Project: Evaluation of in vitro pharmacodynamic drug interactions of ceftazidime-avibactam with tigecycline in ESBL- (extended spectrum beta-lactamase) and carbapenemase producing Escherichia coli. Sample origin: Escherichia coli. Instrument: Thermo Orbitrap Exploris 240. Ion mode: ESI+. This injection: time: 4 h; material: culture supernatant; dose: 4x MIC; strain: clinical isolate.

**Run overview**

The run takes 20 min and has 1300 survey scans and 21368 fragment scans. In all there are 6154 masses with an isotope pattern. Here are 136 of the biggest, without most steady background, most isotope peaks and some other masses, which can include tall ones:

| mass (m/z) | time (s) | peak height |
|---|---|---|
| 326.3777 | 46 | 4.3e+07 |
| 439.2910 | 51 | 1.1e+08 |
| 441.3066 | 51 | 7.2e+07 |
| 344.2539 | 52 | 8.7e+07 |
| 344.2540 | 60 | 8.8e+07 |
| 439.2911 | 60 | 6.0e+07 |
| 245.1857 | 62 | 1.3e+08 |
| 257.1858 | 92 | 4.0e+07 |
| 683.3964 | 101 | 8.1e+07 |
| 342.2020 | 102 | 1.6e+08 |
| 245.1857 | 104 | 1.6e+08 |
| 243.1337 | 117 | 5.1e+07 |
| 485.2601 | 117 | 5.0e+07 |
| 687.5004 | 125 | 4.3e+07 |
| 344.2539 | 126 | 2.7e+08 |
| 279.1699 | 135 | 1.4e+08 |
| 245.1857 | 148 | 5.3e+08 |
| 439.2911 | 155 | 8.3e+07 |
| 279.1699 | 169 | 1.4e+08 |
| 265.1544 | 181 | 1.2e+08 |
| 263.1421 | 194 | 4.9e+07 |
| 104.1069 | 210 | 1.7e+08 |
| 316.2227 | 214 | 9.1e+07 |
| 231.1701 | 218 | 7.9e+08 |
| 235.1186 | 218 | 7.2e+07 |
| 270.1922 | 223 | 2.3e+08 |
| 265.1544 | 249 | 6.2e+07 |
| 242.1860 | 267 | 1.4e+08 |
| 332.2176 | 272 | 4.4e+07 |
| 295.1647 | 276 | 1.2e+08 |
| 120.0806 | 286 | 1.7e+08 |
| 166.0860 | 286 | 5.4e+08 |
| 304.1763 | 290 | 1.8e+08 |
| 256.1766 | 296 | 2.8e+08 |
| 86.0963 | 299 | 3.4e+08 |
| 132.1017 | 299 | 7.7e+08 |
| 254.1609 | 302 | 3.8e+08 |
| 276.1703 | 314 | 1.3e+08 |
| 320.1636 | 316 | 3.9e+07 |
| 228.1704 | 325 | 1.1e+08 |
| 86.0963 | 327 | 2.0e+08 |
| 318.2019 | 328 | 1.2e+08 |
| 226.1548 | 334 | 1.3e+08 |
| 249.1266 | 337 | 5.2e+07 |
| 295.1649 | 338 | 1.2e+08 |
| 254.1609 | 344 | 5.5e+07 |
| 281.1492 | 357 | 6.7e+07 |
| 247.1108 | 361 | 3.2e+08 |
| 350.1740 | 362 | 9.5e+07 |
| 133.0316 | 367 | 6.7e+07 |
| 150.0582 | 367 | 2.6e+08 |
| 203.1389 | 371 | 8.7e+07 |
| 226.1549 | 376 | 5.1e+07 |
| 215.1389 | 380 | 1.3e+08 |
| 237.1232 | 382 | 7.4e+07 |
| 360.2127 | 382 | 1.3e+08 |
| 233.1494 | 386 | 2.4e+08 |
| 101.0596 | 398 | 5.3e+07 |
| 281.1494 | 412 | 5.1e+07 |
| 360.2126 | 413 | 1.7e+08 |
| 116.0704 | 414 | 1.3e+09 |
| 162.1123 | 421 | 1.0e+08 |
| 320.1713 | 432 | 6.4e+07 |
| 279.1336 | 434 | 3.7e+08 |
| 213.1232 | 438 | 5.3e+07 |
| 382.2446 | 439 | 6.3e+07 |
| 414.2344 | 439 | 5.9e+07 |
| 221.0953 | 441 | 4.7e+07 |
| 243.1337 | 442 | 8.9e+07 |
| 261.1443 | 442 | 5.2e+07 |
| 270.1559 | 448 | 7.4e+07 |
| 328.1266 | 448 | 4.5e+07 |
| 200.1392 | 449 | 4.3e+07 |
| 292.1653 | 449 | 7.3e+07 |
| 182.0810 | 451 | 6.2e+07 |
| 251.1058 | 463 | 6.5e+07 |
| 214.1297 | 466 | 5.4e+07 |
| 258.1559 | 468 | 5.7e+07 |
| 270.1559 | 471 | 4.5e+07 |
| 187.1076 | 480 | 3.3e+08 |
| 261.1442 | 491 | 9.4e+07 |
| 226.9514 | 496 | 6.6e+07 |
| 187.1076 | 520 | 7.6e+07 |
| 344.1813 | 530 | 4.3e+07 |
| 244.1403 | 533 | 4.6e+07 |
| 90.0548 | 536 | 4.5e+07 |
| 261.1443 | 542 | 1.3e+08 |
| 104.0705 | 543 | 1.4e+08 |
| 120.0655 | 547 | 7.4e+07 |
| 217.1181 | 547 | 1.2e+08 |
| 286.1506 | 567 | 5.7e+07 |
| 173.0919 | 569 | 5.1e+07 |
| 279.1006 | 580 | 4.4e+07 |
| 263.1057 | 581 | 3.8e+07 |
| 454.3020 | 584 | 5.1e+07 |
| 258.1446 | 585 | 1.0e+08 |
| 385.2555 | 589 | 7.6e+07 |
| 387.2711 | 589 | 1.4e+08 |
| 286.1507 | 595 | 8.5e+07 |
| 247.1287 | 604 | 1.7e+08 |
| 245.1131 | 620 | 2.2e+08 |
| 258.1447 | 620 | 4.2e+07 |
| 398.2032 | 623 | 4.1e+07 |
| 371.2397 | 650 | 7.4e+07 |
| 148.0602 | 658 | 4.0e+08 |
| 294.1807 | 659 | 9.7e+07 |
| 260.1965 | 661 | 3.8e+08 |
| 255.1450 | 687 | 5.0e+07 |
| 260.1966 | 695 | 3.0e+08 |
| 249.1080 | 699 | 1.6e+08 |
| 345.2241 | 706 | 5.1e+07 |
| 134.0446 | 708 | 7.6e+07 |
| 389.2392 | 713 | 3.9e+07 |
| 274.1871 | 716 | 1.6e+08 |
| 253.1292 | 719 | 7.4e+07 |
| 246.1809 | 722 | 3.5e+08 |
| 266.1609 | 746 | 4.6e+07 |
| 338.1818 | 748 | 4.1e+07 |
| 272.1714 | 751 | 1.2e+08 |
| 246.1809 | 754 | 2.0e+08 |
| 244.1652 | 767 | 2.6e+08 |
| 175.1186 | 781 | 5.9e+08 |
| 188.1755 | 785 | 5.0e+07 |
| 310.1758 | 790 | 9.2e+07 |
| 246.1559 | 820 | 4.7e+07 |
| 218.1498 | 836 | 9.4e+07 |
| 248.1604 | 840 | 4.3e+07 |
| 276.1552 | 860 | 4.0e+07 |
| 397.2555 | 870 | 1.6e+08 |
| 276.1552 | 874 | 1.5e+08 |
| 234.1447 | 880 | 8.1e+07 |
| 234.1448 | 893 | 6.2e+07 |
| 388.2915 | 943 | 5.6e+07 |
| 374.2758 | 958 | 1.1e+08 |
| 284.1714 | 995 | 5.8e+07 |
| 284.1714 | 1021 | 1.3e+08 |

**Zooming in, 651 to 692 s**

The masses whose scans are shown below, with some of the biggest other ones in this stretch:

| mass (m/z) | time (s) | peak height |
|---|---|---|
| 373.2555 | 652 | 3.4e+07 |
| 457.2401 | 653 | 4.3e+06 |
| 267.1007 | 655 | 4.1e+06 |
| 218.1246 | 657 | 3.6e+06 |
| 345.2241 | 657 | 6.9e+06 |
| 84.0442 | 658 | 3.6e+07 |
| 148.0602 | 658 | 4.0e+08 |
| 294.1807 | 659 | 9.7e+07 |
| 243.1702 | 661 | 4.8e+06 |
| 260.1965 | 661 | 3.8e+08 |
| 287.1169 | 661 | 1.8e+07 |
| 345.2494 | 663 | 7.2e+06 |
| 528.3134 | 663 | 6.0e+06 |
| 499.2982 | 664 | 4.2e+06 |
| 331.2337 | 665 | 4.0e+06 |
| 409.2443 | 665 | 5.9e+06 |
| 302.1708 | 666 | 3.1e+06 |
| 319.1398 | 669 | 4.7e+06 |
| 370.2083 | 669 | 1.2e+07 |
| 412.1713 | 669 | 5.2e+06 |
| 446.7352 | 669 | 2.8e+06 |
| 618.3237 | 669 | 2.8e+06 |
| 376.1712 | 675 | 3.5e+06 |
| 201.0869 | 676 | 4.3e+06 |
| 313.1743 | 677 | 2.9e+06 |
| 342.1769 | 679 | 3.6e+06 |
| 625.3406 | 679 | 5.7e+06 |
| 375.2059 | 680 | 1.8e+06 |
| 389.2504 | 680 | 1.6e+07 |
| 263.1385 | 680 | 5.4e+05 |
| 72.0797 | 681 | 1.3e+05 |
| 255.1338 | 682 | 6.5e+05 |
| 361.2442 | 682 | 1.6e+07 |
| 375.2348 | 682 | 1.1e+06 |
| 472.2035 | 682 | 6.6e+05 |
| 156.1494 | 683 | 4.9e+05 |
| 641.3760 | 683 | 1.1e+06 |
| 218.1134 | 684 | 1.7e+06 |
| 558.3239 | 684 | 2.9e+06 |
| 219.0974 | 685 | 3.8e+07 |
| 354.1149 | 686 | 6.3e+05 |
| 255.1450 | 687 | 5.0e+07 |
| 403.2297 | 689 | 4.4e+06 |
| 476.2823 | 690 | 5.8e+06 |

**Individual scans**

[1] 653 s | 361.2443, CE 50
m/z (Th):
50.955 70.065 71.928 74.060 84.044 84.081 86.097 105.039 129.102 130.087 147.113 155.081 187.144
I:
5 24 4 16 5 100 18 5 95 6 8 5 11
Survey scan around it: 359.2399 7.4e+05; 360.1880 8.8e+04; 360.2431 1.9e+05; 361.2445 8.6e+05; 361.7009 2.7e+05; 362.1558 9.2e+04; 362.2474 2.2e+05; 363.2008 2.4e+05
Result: Ion C16H33N4O5+, likely [M+H]+ of C16H32N4O5; structure open. Likely class: Polypeptides.
Candidates for C16H32N4O5 [M+H]+, with the chance of each: Thr-Lys-Leu, CC(C)CC(NC(=O)C(CCCCN)NC(=O)C(N)C(C)O)C(=O)O, p=0.27 | Thr-Lys-Ile, CCC(C)C(NC(=O)C(CCCCN)NC(=O)C(N)C(C)O)C(=O)O, p=0.05 | something else, p=0.68
Peak assignments: 187.144: C9H19N2O2+ (C7H14N2O3 lost) | 155.081: C7H11N2O2+ | 147.113: C6H15N2O2+ | 129.102: C6H13N2O+ | 86.097: C5H12N+ | 84.081: C5H10N+ | 84.044: C4H6NO+ | 74.060: C3H8NO+ | 70.065: C4H8N+

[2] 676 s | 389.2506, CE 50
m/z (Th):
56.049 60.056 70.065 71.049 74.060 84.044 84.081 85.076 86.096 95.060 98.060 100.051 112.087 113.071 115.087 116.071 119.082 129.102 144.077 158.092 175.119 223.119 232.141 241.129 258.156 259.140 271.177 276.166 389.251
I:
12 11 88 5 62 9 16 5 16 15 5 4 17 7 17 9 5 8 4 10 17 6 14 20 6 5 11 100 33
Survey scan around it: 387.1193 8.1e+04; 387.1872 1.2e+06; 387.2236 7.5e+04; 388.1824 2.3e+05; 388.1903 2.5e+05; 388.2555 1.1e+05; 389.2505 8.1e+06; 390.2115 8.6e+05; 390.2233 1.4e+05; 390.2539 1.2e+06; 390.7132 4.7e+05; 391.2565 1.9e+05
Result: Tentatively threonylisoleucylarginine, CCC(C)C(NC(=O)C(N)C(C)O)C(=O)NC(CCCN=C(N)N)C(=O)O or a related isomer (C16H32N6O5, [M+H]+). Likely class: Polypeptides.
Peak assignments: 389.251: C16H33N6O5+ precursor | 276.166: C10H22N5O4+ (C6H11NO lost) | 271.177: C12H23N4O3+ (C4H10N2O2 lost) | 259.140: C10H19N4O4+ (C6H14N2O lost) | 258.156: C10H20N5O3+ (C6H13NO2 lost) | 241.129: C10H17N4O3+ (C6H16N2O2 lost) | 232.141: C8H18N5O3+ (C8H15NO2 lost) | 175.119: C6H15N4O2+ | 158.092: C6H12N3O2+ | 144.077: C5H10N3O2+ | 129.102: C6H13N2O+ | 119.082: C4H11N2O2+ | 116.071: C5H10NO2+ | 115.087: C5H11N2O+ | 113.071: C5H9N2O+ | 112.087: C5H10N3+ | 100.051: C3H6N3O+ | 98.060: C5H8NO+ | 95.060: C5H7N2+ | 86.096: C5H12N+ | 85.076: C4H9N2+ | 84.081: C5H10N+ | 84.044: C4H6NO+ | 74.060: C3H8NO+ | 71.049: C4H7O+ | 70.065: C4H8N+ | 56.049: C3H6N+

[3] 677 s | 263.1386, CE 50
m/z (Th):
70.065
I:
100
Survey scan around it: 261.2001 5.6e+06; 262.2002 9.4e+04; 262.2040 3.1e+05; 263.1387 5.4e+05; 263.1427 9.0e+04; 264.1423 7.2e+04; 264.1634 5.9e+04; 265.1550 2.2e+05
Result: Tentative composition C14H19N2O3+.
Peak assignments: 70.065: C4H8N+ (C10H11NO3 lost)

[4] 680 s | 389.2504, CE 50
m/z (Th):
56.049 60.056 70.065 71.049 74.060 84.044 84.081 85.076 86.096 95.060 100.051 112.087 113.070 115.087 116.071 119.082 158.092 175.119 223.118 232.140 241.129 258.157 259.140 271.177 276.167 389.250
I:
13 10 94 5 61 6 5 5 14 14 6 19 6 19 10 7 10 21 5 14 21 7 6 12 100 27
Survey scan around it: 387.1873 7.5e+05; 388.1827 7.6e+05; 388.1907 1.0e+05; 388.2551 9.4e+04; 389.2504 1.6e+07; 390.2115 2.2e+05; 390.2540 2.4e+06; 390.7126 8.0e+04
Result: Tentatively threonylisoleucylarginine, CCC(C)C(NC(=O)C(N)C(C)O)C(=O)NC(CCCN=C(N)N)C(=O)O or a related isomer (C16H32N6O5, [M+H]+). Likely class: Polypeptides.
Peak assignments: 389.250: C16H33N6O5+ precursor | 276.167: C10H22N5O4+ (C6H11NO lost) | 271.177: C12H23N4O3+ (C4H10N2O2 lost) | 259.140: C10H19N4O4+ (C6H14N2O lost) | 241.129: C10H17N4O3+ (C6H16N2O2 lost) | 232.140: C8H18N5O3+ (C8H15NO2 lost) | 175.119: C6H15N4O2+ | 158.092: C6H12N3O2+ | 119.082: C4H11N2O2+ | 116.071: C5H10NO2+ | 115.087: C5H11N2O+ | 113.070: C5H9N2O+ | 112.087: C5H10N3+ | 100.051: C3H6N3O+ | 95.060: C5H7N2+ | 86.096: C5H12N+ | 85.076: C4H9N2+ | 84.081: C5H10N+ | 84.044: C4H6NO+ | 74.060: C3H8NO+ | 71.049: C4H7O+ | 70.065: C4H8N+ | 56.049: C3H6N+

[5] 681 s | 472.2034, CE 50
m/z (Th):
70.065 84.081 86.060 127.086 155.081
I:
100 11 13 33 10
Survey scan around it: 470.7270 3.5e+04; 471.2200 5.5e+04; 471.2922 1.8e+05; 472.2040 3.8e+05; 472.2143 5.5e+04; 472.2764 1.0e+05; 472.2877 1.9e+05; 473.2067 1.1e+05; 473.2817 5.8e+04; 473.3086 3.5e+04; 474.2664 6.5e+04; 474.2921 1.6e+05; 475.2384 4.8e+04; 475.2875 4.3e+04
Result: Ion C19H30N5O9+, likely [M+H]+ of C19H29N5O9; structure open.
Peak assignments: 155.081: C7H11N2O2+ | 127.086: C6H11N2O+ | 86.060: C4H8NO+ | 84.081: C5H10N+ | 70.065: C4H8N+

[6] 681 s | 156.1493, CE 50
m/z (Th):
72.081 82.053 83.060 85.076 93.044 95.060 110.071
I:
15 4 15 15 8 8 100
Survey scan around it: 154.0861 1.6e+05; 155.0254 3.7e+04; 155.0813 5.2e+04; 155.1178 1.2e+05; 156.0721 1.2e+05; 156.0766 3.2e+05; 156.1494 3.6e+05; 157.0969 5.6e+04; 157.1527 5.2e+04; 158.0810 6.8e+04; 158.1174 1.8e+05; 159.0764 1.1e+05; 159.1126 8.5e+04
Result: Ion C8H18N3+, likely [M+H]+ of C8H17N3; structure open. Much of the strong signal is not assigned to this ion. The spectrum may be mixed.

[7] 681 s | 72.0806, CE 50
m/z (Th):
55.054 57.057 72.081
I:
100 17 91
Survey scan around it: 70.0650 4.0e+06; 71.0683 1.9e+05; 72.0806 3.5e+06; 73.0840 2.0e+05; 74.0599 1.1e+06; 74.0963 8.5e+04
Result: Ion formula C4H10N+; adduct and structure open. Possibly formed in the source.
Peak assignments: 72.081: C4H10N+ precursor | 55.054: C4H7+ (NH3 lost)

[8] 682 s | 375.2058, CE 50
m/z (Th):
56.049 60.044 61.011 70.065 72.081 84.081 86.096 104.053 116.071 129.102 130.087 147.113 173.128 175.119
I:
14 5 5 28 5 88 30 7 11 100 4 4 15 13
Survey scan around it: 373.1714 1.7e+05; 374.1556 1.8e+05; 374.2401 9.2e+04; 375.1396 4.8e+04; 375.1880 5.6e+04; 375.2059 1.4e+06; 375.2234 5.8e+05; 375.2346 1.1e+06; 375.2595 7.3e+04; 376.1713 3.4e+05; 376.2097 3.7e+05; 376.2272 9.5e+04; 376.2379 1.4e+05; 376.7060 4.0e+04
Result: Ion C16H31N4O4S+, likely [M+H]+ of C16H30N4O4S; structure open. Likely class: Carboxylic acids and derivatives. A better scan would help confirm this. The spectrum may be mixed.
Candidates for C16H30N4O4S [M+H]+, with the chance of each: Met-Lys-Pro, CSCCC(N)C(=O)NC(CCCCN)C(=O)N1CCCC1C(=O)O, p=0.39 | something else, p=0.61
Peak assignments: 175.119: C6H15N4O2+ | 173.128: C8H17N2O2+ | 147.113: C6H15N2O2+ | 130.087: C6H12NO2+ | 129.102: C6H13N2O+ | 116.071: C5H10NO2+ | 104.053: C4H10NS+ | 86.096: C5H12N+ | 84.081: C5H10N+ | 72.081: C4H10N+ | 70.065: C4H8N+ | 61.011: C2H5S+ | 60.044: C2H6NO+ | 56.049: C3H6N+

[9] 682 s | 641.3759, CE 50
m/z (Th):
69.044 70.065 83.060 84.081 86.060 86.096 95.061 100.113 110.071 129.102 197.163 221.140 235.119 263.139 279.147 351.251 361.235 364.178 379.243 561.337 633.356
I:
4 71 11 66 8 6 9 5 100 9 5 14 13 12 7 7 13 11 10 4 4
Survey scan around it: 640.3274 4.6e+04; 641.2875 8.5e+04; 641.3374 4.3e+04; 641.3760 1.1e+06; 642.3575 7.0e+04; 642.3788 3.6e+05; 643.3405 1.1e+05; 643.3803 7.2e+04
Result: Tentatively CCC(C)C(NC(=O)C(N)CCCCN)C(=O)NC(Cc1cnc[nH]1)C(=O)N1CCCC1C(=O)NC(Cc1ccccc1)C(=O)O or a related isomer (C32H48N8O6, [M+H]+). Likely class: Polypeptides.
Candidates for C32H48N8O6 [M+H]+, with the chance of each: CCC(C)C(NC(=O)C(N)CCCCN)C(=O)NC(Cc1cnc[nH]1)C(=O)N1CCCC1C(=O)NC(Cc1ccccc1)C(=O)O, p=0.24 | CC(C)CC(NC(=O)C(N)CCCCN)C(=O)NC(Cc1cnc[nH]1)C(=O)N1CCCC1C(=O)NC(Cc1ccccc1)C(=O)O (in silico), p=0.04 | something else, p=0.72
Peak assignments: 364.178: C22H24N2O3+• | 361.235: C18H29N6O2+ | 351.251: C17H31N6O2+ | 263.139: C14H19N2O3+ | 235.119: C11H15N4O2+ | 129.102: C6H13N2O+ | 110.071: C5H8N3+ | 100.113: C6H14N+ | 95.061: C5H7N2+ | 86.096: C5H12N+ | 86.060: C4H8NO+ | 84.081: C5H10N+ | 83.060: C4H7N2+ | 70.065: C4H8N+ | 69.044: C3H5N2+

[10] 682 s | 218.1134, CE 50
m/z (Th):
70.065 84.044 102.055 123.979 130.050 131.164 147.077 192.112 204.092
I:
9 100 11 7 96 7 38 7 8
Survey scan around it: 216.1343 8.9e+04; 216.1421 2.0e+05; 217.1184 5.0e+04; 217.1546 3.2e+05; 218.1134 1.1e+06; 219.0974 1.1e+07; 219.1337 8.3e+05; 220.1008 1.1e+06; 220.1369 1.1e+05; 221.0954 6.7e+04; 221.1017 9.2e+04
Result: Likely Alanyl-l-glutamine, CC(N)C(=O)NC(CCC(N)=O)C(=O)O or a close isomer (C8H15N3O4, [M+H]+).
Peak assignments: 147.077: C5H11N2O3+ (C3H5NO lost) | 130.050: C5H8NO3+ (C3H8N2O lost) | 102.055: C4H8NO2+ (C4H8N2O2 lost) | 84.044: C4H6NO+ (C4H10N2O3 lost) | 70.065: C4H8N+ (C4H8N2O4 lost)

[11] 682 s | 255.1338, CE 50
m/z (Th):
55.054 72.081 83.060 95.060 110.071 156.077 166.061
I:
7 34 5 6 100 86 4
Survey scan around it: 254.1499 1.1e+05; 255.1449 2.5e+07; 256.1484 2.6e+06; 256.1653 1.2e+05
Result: Low-mass fragments fit 110.071 C5H8N3+, 95.060 C5H7N2+, 83.060 C4H7N2+, 72.081 C4H10N+, 55.054 C4H7+. Commonly read as 110.071 (histidine immonium), though other structures fit. No confident formula. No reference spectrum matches. The spectrum may be mixed.

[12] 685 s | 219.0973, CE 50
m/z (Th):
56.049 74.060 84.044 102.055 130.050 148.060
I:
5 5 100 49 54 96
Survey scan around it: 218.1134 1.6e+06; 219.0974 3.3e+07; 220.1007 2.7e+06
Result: Likely Alanine glutamate, CC(N)C(=O)NC(CCC(=O)O)C(=O)O or a close isomer (C8H14N2O5, [M+H]+). Likely class: Carboxylic acids and derivatives.
Peak assignments: 148.060: C5H10NO4+ (C3H5NO lost) | 130.050: C5H8NO3+ (C3H7NO2 lost) | 102.055: C4H8NO2+ (C4H7NO3 lost) | 84.044: C4H6NO+ (C4H9NO4 lost) | 74.060: C3H8NO+ (C5H7NO4 lost) | 56.049: C3H6N+ (C5H9NO5 lost)

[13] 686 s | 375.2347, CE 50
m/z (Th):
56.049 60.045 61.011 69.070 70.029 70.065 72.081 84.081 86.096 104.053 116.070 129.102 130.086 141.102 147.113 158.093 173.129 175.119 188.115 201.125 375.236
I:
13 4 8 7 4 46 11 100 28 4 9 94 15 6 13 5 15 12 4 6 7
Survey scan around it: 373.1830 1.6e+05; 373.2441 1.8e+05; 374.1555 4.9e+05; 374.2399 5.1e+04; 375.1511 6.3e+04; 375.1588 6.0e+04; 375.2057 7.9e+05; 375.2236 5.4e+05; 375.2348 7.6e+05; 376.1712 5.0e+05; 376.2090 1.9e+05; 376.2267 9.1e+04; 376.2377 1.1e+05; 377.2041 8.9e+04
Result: Ion C15H31N6O5+, likely [M+H]+ of C15H30N6O5; structure open. Likely class: Polypeptides.
Peak assignments: 375.236: C15H31N6O5+ precursor | 175.119: C6H15N4O2+ | 173.129: C8H17N2O2+ | 147.113: C6H15N2O2+ | 141.102: C7H13N2O+ | 130.086: C6H12NO2+ | 129.102: C6H13N2O+ | 116.070: C5H10NO2+ | 86.096: C5H12N+ | 84.081: C5H10N+ | 72.081: C4H10N+ | 70.065: C4H8N+ | 70.029: C3H4NO+ | 69.070: C5H9+ | 60.045: C2H6NO+ | 56.049: C3H6N+

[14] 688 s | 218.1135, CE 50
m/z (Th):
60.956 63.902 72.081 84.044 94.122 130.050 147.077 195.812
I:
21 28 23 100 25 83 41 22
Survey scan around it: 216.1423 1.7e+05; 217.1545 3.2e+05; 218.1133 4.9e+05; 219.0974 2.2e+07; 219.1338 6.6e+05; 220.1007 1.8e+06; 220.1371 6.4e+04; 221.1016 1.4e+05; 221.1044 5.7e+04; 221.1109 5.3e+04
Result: Likely Alanyl-l-glutamine, CC(N)C(=O)NC(CCC(N)=O)C(=O)O or a close isomer (C8H15N3O4, [M+H]+). Likely class: Carboxylic acids and derivatives.
Peak assignments: 147.077: C5H11N2O3+ (C3H5NO lost) | 130.050: C5H8NO3+ (C3H8N2O lost) | 84.044: C4H6NO+ (C4H10N2O3 lost) | 72.081: C4H10N+ (C4H6N2O4 lost)

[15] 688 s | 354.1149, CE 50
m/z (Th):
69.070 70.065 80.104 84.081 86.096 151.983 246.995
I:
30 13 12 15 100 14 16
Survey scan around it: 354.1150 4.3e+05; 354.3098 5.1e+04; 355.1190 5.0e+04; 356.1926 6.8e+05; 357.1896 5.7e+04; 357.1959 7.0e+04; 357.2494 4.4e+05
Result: Ion C12H24N3O5S2+, likely [M+H]+ of C12H23N3O5S2; structure open. Likely class: Carboxylic acids and derivatives. A better scan would help confirm this.
Candidates for C12H23N3O5S2 [M+H]+, with the chance of each: CCC(C)C(N)C(=O)NC(CSSCC(N)C(=O)O)C(=O)O (in silico), p=0.18 | something else, p=0.82
Peak assignments: 151.983: C3H6NO2S2+ | 86.096: C5H12N+ | 84.081: C5H10N+ | 70.065: C4H8N+ | 69.070: C5H9+

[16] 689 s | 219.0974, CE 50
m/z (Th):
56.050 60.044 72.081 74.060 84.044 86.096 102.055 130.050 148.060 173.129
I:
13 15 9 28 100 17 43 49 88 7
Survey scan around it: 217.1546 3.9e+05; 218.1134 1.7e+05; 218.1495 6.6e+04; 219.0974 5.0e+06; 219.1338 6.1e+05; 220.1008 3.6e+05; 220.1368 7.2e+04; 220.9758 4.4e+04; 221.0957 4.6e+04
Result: Tentatively Alanine glutamate, CC(N)C(=O)NC(CCC(=O)O)C(=O)O or a related isomer (C8H14N2O5, [M+H]+). Likely class: Carboxylic acids and derivatives.
Peak assignments: 148.060: C5H10NO4+ (C3H5NO lost) | 130.050: C5H8NO3+ (C3H7NO2 lost) | 102.055: C4H8NO2+ (C4H7NO3 lost) | 86.096: C5H12N+ (C3H3NO5 lost) | 84.044: C4H6NO+ (C4H9NO4 lost) | 74.060: C3H8NO+ (C5H7NO4 lost) | 72.081: C4H10N+ (C4H5NO5 lost) | 60.044: C2H6NO+ (C6H9NO4 lost) | 56.050: C3H6N+ (C5H9NO5 lost)

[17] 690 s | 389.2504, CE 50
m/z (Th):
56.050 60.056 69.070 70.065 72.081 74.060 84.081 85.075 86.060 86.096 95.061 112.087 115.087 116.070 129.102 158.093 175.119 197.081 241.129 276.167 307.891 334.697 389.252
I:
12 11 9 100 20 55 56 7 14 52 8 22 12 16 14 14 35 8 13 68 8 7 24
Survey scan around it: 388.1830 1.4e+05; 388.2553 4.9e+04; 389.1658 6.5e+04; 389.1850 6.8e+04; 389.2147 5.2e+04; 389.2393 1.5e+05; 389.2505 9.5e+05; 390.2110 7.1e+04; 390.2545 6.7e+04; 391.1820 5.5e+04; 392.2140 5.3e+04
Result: Tentatively Ile-Thr-Arg, CCC(C)C(N)C(=O)NC(C(=O)NC(CCCN=C(N)N)C(=O)O)C(C)O or a related isomer (C16H32N6O5, [M+H]+). Likely class: Polypeptides.
Candidates for C16H32N6O5 [M+H]+, with the chance of each: Ile-Thr-Arg, CCC(C)C(N)C(=O)NC(C(=O)NC(CCCN=C(N)N)C(=O)O)C(C)O, p=0.33 | leucylthreonylarginine, CC(C)CC(N)C(=O)NC(C(=O)NC(CCCN=C(N)N)C(=O)O)C(C)O, p=0.03 | something else, p=0.64
Peak assignments: 389.252: C16H33N6O5+ precursor | 276.167: C10H22N5O4+ (C6H11NO lost) | 241.129: C10H17N4O3+ (C6H16N2O2 lost) | 175.119: C6H15N4O2+ | 158.093: C6H12N3O2+ | 129.102: C6H13N2O+ | 116.070: C5H10NO2+ | 115.087: C5H11N2O+ | 112.087: C5H10N3+ | 95.061: C5H7N2+ | 86.096: C5H12N+ | 86.060: C4H8NO+ | 85.075: C4H9N2+ | 84.081: C5H10N+ | 74.060: C3H8NO+ | 72.081: C4H10N+ | 70.065: C4H8N+ | 69.070: C5H9+ | 56.050: C3H6N+

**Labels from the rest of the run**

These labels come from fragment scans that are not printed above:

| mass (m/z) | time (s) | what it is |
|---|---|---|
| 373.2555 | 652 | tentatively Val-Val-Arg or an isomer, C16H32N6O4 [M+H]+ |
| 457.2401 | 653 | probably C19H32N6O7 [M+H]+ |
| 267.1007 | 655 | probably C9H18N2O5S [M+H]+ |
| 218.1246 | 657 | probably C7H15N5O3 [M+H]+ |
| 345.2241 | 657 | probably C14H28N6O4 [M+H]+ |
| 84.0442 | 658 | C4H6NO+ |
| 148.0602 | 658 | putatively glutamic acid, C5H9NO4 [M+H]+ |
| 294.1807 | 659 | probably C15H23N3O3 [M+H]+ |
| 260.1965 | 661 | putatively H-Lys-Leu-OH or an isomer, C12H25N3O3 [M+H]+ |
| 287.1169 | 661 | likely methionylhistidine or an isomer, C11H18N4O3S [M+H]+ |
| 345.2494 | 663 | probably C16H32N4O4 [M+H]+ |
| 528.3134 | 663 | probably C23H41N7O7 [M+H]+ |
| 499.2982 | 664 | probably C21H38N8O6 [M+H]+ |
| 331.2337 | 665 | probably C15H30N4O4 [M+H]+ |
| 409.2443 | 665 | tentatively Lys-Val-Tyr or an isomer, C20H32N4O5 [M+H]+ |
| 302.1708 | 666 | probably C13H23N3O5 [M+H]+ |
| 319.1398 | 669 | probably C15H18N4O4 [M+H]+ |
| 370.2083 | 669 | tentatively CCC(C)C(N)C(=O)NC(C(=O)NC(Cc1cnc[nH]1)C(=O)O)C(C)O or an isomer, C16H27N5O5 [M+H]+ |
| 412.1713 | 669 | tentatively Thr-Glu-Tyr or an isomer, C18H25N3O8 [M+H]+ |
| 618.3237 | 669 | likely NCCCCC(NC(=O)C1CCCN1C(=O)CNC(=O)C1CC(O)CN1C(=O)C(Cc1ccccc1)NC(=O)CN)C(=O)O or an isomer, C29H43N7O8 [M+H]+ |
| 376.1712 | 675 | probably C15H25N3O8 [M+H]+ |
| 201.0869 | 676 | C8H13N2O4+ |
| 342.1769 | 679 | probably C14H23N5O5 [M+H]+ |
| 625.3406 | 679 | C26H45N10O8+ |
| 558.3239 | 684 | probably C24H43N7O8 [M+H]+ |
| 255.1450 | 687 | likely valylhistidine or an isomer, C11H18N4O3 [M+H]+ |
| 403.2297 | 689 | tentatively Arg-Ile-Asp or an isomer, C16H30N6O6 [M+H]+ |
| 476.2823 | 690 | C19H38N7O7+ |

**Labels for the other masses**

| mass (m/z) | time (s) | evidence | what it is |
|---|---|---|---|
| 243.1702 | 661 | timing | probably [M+H-NH3]+ of the molecule that gives 260.1965 (putatively H-Lys-Leu-OH or an isomer) |
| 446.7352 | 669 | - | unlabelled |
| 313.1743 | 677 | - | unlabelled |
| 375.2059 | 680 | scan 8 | probably C16H30N4O4S [M+H]+ (the spectrum may be mixed) |
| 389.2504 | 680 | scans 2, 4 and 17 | tentatively threonylisoleucylarginine or an isomer, C16H32N6O5 [M+H]+ |
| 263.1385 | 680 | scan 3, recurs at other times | tentatively C14H19N2O3+ (perhaps background, or a peak's tail) |
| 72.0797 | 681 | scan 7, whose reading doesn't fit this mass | unlabelled |
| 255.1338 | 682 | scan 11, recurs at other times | unlabelled (perhaps background, or a peak's tail) |
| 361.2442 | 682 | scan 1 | probably C16H32N4O5 [M+H]+ |
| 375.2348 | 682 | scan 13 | probably C15H30N6O5 [M+H]+ |
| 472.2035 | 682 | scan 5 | probably C19H29N5O9 [M+H]+ |
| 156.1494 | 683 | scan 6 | probably C8H17N3 [M+H]+ (the spectrum may be mixed) |
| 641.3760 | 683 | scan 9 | tentatively CCC(C)C(NC(=O)C(N)CCCCN)C(=O)NC(Cc1cnc[nH]1)C(=O)N1CCCC1C(=O)NC(Cc1ccccc1)C(=O)O or an isomer, C32H48N8O6 [M+H]+ |
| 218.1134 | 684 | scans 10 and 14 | likely Alanyl-l-glutamine or an isomer, C8H15N3O4 [M+H]+ |
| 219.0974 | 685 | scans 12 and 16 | likely Alanine glutamate or an isomer, C8H14N2O5 [M+H]+ |
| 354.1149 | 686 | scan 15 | probably C12H23N3O5S2 [M+H]+ |

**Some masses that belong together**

- At 661 s, 2 masses probably come from one molecule, putatively H-Lys-Leu-OH or an isomer (C12H25N3O3): 260.1965 [M+H]+ and 243.1702 [M+H-NH3]+.